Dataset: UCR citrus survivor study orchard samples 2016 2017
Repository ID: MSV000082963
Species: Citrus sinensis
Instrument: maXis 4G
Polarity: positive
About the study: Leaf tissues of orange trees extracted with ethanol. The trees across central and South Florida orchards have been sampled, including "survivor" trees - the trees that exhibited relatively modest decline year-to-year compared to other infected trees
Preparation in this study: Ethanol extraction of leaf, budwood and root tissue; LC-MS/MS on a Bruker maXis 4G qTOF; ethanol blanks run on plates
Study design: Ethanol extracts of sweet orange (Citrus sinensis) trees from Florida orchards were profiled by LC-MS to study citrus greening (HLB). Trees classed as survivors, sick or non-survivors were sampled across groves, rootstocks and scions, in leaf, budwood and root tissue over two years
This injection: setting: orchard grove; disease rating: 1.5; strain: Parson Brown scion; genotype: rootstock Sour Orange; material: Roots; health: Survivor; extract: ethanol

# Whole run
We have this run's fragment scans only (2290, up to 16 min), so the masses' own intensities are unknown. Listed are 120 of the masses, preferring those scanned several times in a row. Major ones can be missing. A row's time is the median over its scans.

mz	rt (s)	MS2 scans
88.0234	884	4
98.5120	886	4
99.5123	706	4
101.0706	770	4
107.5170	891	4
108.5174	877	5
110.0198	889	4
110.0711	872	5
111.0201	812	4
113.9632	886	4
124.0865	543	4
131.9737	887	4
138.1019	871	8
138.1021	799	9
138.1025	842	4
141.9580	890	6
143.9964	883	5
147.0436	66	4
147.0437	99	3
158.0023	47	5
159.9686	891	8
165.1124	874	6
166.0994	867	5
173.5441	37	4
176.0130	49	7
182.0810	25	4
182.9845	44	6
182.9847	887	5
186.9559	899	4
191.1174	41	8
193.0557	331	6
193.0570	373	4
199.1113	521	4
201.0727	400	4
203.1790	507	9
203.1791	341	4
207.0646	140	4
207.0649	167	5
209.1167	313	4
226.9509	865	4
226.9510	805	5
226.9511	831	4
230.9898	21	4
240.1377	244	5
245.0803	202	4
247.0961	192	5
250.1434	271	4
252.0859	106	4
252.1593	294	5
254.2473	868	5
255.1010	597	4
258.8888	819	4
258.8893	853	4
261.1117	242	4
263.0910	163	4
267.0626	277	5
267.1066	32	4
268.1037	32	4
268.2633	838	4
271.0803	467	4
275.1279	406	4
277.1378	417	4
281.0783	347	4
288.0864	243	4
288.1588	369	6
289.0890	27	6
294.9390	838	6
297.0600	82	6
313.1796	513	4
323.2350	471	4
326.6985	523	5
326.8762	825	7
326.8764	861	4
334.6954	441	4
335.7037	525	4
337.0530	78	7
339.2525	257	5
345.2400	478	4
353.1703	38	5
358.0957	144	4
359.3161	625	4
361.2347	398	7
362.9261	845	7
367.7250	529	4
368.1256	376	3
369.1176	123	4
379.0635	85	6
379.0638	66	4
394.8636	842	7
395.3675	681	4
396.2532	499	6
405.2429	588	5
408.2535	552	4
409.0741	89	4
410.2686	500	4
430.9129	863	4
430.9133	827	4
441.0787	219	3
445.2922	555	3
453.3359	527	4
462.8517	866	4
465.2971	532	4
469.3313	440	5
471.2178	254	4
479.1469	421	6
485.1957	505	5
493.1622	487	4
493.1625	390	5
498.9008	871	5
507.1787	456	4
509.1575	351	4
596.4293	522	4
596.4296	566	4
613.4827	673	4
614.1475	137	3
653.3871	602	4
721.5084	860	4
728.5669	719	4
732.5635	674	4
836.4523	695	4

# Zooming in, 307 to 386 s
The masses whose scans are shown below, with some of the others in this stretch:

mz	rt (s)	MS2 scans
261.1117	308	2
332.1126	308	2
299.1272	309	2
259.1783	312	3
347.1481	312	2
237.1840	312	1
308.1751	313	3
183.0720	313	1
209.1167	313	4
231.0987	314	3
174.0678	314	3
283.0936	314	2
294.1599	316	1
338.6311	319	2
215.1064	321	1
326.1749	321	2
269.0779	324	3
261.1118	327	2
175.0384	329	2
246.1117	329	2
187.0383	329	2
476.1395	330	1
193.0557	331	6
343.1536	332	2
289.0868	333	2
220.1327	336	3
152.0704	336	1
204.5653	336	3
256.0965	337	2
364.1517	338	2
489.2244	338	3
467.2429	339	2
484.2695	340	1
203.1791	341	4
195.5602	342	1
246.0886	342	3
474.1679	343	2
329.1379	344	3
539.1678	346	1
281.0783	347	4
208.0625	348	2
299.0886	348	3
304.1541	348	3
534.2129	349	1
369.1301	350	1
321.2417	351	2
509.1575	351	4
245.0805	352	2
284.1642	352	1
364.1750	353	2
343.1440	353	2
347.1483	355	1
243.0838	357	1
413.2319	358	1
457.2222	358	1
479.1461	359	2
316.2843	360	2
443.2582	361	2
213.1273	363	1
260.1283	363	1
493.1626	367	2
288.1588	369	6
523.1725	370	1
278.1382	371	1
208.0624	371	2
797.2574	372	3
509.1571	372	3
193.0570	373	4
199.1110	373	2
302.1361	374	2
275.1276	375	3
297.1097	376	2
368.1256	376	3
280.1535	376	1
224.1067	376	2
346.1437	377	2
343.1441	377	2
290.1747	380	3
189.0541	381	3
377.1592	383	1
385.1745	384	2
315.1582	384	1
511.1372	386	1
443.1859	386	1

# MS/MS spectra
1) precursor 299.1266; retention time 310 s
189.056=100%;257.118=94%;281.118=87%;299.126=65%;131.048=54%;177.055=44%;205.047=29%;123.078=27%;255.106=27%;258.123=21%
Ion formula probably C18H19O4+. This scan alone may not settle the call.

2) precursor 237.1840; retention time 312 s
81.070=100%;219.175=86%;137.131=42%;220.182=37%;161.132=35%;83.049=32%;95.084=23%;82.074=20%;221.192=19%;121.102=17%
Ion C15H25O2+, likely [M+H]+ of C15H24O2; structure open.
Peaks:
m/z 81.070 C6H9+
m/z 83.049 C5H7O+
m/z 95.084 C7H11+
m/z 121.102 C9H13+
m/z 161.132 C12H17+ loss of C3H8O2
m/z 219.175 C15H23O+ loss of H2O
m/z 220.182 C15H24O+•

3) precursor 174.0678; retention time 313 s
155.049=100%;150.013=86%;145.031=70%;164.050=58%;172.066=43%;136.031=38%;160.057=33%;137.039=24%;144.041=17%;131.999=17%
Unknown.

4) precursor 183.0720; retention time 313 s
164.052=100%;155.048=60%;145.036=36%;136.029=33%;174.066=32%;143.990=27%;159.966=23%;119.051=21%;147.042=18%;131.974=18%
Not annotated.

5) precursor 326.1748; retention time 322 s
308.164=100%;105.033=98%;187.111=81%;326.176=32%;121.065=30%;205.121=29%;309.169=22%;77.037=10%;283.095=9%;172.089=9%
Ion C20H24NO3+, likely [M+H]+ of C20H23NO3; structure open.
Peaks:
m/z 105.033 C7H5O+
m/z 121.065 C8H9O+
m/z 187.111 C13H15O+
m/z 205.121 C13H17O2+
m/z 308.164 C20H22NO2+ loss of H2O
m/z 326.176 precursor

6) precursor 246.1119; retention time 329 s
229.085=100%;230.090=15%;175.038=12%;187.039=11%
Ion formula C14H16NO3+; adduct and structure open. Likely class: Coumarins and derivatives.
Peaks:
m/z 175.038 C10H7O3+ loss of C4H9N
m/z 187.039 C11H7O3+ loss of C3H9N
m/z 229.085 C14H13O3+ loss of NH3
Structure candidates, most likely first:
10% Seselin, CC1(C)C=Cc2c(ccc3ccc(=O)oc23)O1 as [M+NH4]+
8% 3-amino-2,2-dimethyl-3,4-dihydropyrano[3,2-g]chromen-8-one, CC1(C)Oc2cc3oc(=O)ccc3cc2CC1N as [M+H]+
4% 2,2-dimethylpyrano[3,2-h]chromen-9-one, CC1(C)C=Cc2ccc3ccc(=O)oc3c2O1 as [M+NH4]+
3% angenomalin, C=C(C)C1Cc2c(ccc3ccc(=O)oc23)O1 as [M+NH4]+
75% other

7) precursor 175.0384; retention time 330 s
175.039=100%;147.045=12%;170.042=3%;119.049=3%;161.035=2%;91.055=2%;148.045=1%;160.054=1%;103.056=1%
Ion formula C10H7O3+; adduct and structure open.
Peaks:
m/z 119.049 C8H7O+ loss of C2O2
m/z 147.045 C9H7O2+ loss of CO
m/z 175.039 precursor

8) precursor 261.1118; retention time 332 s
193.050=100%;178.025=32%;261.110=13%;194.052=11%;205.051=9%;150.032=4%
Ion C15H17O4+, likely [M+H]+ of C15H16O4; structure open.
Peaks:
m/z 178.025 C9H6O4+•
m/z 193.050 C10H9O4+ loss of C5H8
m/z 261.110 precursor

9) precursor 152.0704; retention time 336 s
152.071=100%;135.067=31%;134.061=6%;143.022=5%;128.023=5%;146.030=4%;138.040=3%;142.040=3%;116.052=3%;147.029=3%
Ion C8H10NO2+, likely [M+H]+ of C8H9NO2; structure open.
Peaks:
m/z 135.067 C8H9NO+•
m/z 152.071 precursor
Structure candidates for C8H9NO2 [M+H]+, most likely first:
7% CCC1=CC(=NO)C=CC1=O
6% CC1=CC(=NO)C(C)=CC1=O
5% CC1=C(C)C(=NO)C=CC1=O
4% N-Methylanthranilic Acid, CNc1ccccc1C(=O)O
78% other

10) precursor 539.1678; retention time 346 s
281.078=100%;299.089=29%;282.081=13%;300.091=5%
Ion formula C30H28NaO8+; adduct and structure open.
Peaks:
m/z 281.078 C15H14NaO4+
m/z 299.089 C15H16NaO5+

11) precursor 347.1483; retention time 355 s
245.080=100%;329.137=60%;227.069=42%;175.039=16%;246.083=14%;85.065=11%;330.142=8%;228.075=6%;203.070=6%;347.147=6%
Ion C19H23O6+, likely [M+H]+ of C19H22O6; structure open. Likely class: Coumarins and derivatives.
Peaks:
m/z 85.065 C5H9O+
m/z 175.039 C10H7O3+
m/z 203.070 C12H11O3+
m/z 227.069 C14H11O3+
m/z 245.080 C14H13O4+
m/z 329.137 C19H21O5+ loss of H2O
m/z 347.147 precursor
Structure candidates for C19H22O6 [M+H]+, most likely first:
47% CC(C)CC(=O)OC1C(O)c2c(ccc3ccc(=O)oc23)OC1(C)C
8% CCC(C)C(=O)OC1C(O)c2c(ccc3ccc(=O)oc23)OC1(C)C
3% CC(C)CC(=O)OC1c2c(ccc3ccc(=O)oc23)OC(C)(C)C1O
42% other

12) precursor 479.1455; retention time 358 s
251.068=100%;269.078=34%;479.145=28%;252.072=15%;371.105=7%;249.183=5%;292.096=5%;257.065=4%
Ion formula C28H24NaO6+; adduct and structure open. Likely class: Coumarins and derivatives.
Peaks:
m/z 251.068 C14H12NaO3+
m/z 269.078 C14H14NaO4+
m/z 479.145 precursor

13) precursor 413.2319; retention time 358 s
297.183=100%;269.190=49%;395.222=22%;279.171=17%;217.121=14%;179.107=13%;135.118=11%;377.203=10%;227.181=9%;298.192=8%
Ion formula C25H33O5+; adduct and structure open.
Peaks:
m/z 179.107 C11H15O2+
m/z 269.190 C19H25O+
m/z 297.183 C20H25O2+
m/z 395.222 C25H31O4+ loss of H2O

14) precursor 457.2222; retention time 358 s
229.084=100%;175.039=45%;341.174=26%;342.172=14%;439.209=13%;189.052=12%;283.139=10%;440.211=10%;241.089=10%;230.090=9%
Ion formula probably C26H33O7+. This scan alone may not settle the call.

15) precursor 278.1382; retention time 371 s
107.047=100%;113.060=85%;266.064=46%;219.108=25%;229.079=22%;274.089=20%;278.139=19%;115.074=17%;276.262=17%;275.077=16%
Ion formula probably C15H20NO4+. Some main peaks are unassigned, so the spectrum may be mixed.

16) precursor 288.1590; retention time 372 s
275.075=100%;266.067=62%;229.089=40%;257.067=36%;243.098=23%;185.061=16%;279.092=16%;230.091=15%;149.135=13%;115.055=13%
Ion formula C17H22NO3+; adduct and structure open. Some main peaks are unassigned, so the spectrum may be mixed.

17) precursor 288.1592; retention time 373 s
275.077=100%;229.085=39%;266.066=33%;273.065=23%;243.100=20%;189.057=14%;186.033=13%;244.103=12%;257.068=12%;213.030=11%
Ion formula C17H22NO3+; adduct and structure open. Some main peaks are unassigned, so the spectrum may be mixed.

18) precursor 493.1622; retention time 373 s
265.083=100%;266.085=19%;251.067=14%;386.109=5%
Ion C29H26NaO6+, likely [M+Na]+ of C29H26O6; structure open.
Peaks:
m/z 251.067 C14H12NaO3+
m/z 265.083 C15H14NaO3+

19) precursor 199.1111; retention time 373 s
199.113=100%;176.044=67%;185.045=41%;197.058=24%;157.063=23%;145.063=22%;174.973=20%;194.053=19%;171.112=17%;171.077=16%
Not annotated.

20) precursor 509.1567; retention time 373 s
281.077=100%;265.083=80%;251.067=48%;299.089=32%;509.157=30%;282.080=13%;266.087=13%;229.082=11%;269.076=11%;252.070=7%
Ion C29H26NaO7+, likely [M+Na]+ of C29H26O7; structure open.
Peaks:
m/z 229.082 C12H14NaO3+
m/z 251.067 C14H12NaO3+
m/z 265.083 C15H14NaO3+
m/z 299.089 C15H16NaO5+
m/z 509.157 precursor

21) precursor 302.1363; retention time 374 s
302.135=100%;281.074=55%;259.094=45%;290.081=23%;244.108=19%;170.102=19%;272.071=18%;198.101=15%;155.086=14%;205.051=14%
Ion formula probably C15H21NNaO4+. This ion alone may not settle the call.

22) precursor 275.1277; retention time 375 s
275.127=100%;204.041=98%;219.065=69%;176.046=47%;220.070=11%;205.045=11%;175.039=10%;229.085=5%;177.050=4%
Formula C16H18O4, ion [M+H]+. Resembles O-Methylcedrelopsin (COc1cc2ccc(=O)oc2c(CC=C(C)C)c1OC) but not peak for peak; possibly an isomer.
Peaks:
m/z 176.046 C10H8O3+•
m/z 204.041 C11H8O4+•
m/z 219.065 C12H11O4+ loss of C4H8
m/z 275.127 precursor

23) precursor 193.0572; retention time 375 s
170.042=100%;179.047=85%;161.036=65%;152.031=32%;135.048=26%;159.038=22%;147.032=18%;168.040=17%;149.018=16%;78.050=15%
Not annotated.

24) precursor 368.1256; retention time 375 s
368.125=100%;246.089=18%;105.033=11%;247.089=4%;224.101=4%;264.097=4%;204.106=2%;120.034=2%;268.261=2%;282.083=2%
Ion C22H19NNaO3+, likely [M+Na]+ of C22H19NO3; structure open. This ion alone may not settle the call.
Peaks:
m/z 105.033 C7H5O+
m/z 246.089 C15H13NNaO+
m/z 368.125 precursor

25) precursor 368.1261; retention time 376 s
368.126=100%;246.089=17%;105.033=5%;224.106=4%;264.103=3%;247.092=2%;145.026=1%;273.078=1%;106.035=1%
Ion C22H19NNaO3+, likely [M+Na]+ of C22H19NO3; structure open. This ion alone may not settle the call.
Peaks:
m/z 105.033 C7H5O+
m/z 145.026 C7H6NaO2+
m/z 246.089 C15H13NNaO+
m/z 368.126 precursor

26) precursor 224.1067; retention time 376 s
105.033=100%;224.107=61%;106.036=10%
Ion formula C15H14NO+; adduct and structure open. This scan alone may not settle the call.
Peaks:
m/z 105.033 C7H5O+
m/z 224.107 precursor

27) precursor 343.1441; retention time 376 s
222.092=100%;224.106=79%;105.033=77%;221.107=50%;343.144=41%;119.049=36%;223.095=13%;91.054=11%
Fragments with one fitting formula: 91.054 C7H7+. Formula candidates: C22H19N2O2+ 0.41.

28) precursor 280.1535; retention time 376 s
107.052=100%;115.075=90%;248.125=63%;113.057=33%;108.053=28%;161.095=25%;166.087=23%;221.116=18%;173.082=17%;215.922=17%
Ion formula probably C15H22NO4+.

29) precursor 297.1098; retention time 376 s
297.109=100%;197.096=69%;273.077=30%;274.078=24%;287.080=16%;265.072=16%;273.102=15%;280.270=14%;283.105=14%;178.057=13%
Elutes with scan 22, and together they fit one molecule, C16H18O4, as [M+H]+ there and [M+Na]+ here. That would make the ion C16H18NaO4+.

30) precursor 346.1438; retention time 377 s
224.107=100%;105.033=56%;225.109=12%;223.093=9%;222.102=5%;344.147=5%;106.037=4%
Comes out with scan 24, and together they fit one molecule, C22H19NO3, as [M+Na]+ there and [M+H]+ here. That would make the ion C22H20NO3+.
Peaks:
m/z 105.033 C7H5O+
m/z 224.107 C15H14NO+
Structure candidates for C22H19NO3 [M+H]+, most likely first:
30% (2-benzamido-1-phenylethyl) benzoate, O=C(NCC(OC(=O)c1ccccc1)c1ccccc1)c1ccccc1
70% other

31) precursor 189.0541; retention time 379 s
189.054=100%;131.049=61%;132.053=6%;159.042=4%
Ion formula C11H9O3+; adduct and structure open.
Peaks:
m/z 131.049 C9H7O+ loss of C2H2O2
m/z 189.054 precursor
Structure candidates for C11H10O4 [M+H-H2O]+, most likely first:
11% 8-(hydroxymethyl)-7-methoxy-2H-chromen-2-one, COc1ccc2ccc(=O)oc2c1CO
89% other

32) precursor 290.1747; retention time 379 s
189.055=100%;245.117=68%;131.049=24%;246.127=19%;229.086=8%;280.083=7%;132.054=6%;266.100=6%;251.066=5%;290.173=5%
Ion formula C17H24NO3+; adduct and structure open. This scan alone may not settle the call.
Peaks:
m/z 131.049 C9H7O+
m/z 189.055 C11H9O3+
m/z 245.117 C15H17O3+ loss of C2H7N
m/z 290.173 precursor

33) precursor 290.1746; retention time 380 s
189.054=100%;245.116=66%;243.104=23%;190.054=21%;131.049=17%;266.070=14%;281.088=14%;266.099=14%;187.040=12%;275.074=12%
Ion formula C17H24NO3+; adduct and structure open.
Peaks:
m/z 131.049 C9H7O+
m/z 189.054 C11H9O3+
m/z 245.116 C15H17O3+ loss of C2H7N

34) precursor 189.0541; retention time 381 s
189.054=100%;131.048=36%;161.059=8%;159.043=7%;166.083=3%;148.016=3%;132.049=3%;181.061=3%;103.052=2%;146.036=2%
Ion formula C11H9O3+; adduct and structure open. This scan alone may not settle the call.

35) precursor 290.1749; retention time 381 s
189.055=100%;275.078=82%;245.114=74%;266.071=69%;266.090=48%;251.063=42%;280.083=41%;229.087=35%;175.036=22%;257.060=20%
Ion formula probably C17H24NO3+. Some main peaks are unassigned, so the spectrum may be mixed.

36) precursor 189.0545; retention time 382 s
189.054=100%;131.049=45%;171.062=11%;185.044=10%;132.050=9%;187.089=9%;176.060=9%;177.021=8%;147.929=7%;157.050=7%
Ion C11H9O3+, likely [M+H]+ of C11H8O3; structure open.

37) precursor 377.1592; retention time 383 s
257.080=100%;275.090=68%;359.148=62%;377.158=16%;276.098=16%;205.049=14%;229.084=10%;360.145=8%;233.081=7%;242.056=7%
Ion C20H25O7+, likely [M+H]+ of C20H24O7; structure open.
Peaks:
m/z 205.049 C11H9O4+
m/z 233.081 C13H13O4+
m/z 257.080 C15H13O4+
m/z 275.090 C15H15O5+
m/z 359.148 C20H23O6+ loss of H2O

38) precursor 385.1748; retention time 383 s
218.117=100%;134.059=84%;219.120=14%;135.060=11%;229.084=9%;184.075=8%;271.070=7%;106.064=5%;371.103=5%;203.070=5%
Ion formula probably C21H25N2O5+. This scan alone may not settle the call.

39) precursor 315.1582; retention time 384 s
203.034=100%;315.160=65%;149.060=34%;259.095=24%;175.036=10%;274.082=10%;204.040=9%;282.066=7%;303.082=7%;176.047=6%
Ion C19H23O4+, likely [M+H]+ of C19H22O4; structure open.
Peaks:
m/z 149.060 C9H9O2+
m/z 203.034 C11H7O4+
m/z 315.160 precursor
Structure candidates for C19H22O4 [M+H]+, most likely first:
29% Eriosemation, CC(C)=CCc1c(O)c(CC=C(C)C)c2occc(=O)c2c1O
11% 6,8-dihydroxy-5,7-bis(3-methylbut-2-enyl)chromen-4-one, CC(C)=CCc1c(O)c(CC=C(C)C)c2c(=O)ccoc2c1O
7% 6,7-dihydroxy-5,8-bis(3-methylbut-2-enyl)chromen-2-one, CC(C)=CCc1c(O)c(O)c(CC=C(C)C)c2oc(=O)ccc12
6% CC1(C)CCc2c(c3c(c4ccc(=O)oc24)OC(C)(C)CC3)O1
47% other

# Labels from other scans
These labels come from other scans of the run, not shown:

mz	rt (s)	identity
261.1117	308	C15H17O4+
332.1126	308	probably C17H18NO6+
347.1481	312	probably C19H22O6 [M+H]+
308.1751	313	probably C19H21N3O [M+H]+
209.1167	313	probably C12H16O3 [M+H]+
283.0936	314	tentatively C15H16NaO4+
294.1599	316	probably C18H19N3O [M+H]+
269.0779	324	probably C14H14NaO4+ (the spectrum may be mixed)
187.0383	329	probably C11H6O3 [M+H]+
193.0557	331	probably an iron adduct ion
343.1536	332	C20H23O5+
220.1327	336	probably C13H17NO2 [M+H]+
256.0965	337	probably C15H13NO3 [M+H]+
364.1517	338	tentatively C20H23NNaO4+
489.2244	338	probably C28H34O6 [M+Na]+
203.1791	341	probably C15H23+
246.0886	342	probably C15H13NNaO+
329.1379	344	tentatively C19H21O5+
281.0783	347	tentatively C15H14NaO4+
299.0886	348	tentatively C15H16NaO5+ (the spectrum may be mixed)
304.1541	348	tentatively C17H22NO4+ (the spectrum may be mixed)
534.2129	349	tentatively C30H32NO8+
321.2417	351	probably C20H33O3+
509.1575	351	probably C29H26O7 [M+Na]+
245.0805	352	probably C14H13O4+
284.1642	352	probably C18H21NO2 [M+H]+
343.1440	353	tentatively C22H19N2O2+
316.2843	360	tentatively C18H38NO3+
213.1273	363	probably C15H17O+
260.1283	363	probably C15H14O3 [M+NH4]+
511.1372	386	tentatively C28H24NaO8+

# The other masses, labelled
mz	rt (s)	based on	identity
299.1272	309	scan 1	tentatively C18H19O4+
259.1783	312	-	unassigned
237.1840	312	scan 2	probably C15H24O2 [M+H]+
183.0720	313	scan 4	unassigned
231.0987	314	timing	probably [M+Na]+ of the molecule that gives 209.1167 (C12H16O3)
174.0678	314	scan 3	unassigned
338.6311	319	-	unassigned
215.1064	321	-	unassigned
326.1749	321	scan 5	probably C20H23NO3 [M+H]+
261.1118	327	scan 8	probably C15H16O4 [M+H]+
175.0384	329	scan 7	C10H7O3+
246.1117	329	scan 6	C14H16NO3+
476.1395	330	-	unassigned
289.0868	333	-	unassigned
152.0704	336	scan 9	probably C8H9NO2 [M+H]+
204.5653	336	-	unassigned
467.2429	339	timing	probably [M+H]+ of the molecule that gives 489.2244 (C28H34O6)
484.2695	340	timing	probably [M+NH4]+ of the molecule that gives 489.2244 (C28H34O6)
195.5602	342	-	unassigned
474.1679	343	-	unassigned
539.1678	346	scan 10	C30H28NaO8+
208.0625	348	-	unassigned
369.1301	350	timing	probably [M+Na]+ of the molecule that gives 347.1483 (C19H22O6)
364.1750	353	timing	probably [M+NH4]+ of the molecule that gives 347.1483 (C19H22O6)
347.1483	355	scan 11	probably C19H22O6 [M+H]+
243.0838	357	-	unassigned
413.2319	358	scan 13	C25H33O5+
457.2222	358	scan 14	tentatively C26H33O7+
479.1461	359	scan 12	C28H24NaO6+
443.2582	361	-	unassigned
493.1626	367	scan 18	probably C29H26O6 [M+Na]+
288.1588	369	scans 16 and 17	probably C17H22NO3+ (the spectrum may be mixed)
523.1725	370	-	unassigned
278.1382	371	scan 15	tentatively C15H20NO4+ (the spectrum may be mixed)
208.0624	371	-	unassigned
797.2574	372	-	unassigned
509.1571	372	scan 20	probably C29H26O7 [M+Na]+
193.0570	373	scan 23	unassigned
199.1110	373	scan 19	unassigned
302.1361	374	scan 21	tentatively C15H21NNaO4+
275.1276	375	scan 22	tentatively O-Methylcedrelopsin or an isomer, C16H18O4 [M+H]+
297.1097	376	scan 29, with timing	probably [M+Na]+ of the molecule that gives 275.1276 (tentatively O-Methylcedrelopsin or an isomer)
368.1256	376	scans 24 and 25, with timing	probably [M+Na]+ of the molecule that gives 346.1437 (C22H19NO3)
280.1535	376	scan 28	tentatively C15H22NO4+
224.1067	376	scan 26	probably C15H14NO+
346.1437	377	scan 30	probably C22H19NO3 [M+H]+
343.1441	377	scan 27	unassigned
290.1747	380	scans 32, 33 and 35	probably C17H24NO3+
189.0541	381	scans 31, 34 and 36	probably C11H8O3 [M+H]+
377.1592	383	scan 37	probably C20H24O7 [M+H]+
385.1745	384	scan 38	tentatively C21H25N2O5+
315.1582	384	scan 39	probably C19H22O4 [M+H]+
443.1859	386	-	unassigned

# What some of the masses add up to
- At 313 s, 2 masses probably come from one molecule, C12H16O3: 209.1167 [M+H]+ and 231.0987 [M+Na]+.
- At 338 s, 3 masses probably come from one molecule, C28H34O6: 489.2244 [M+Na]+, 467.2429 [M+H]+ and 484.2695 [M+NH4]+.
- At 355 s, 3 masses probably come from one molecule, C19H22O6: 347.1483 [M+H]+, 369.1301 [M+Na]+ and 364.1750 [M+NH4]+.
- At 375 s, 2 masses probably come from one molecule, tentatively O-Methylcedrelopsin or an isomer (C16H18O4): 275.1276 [M+H]+ and 297.1097 [M+Na]+.
- At 377 s, 2 masses probably come from one molecule, C22H19NO3: 346.1437 [M+H]+ and 368.1256 [M+Na]+.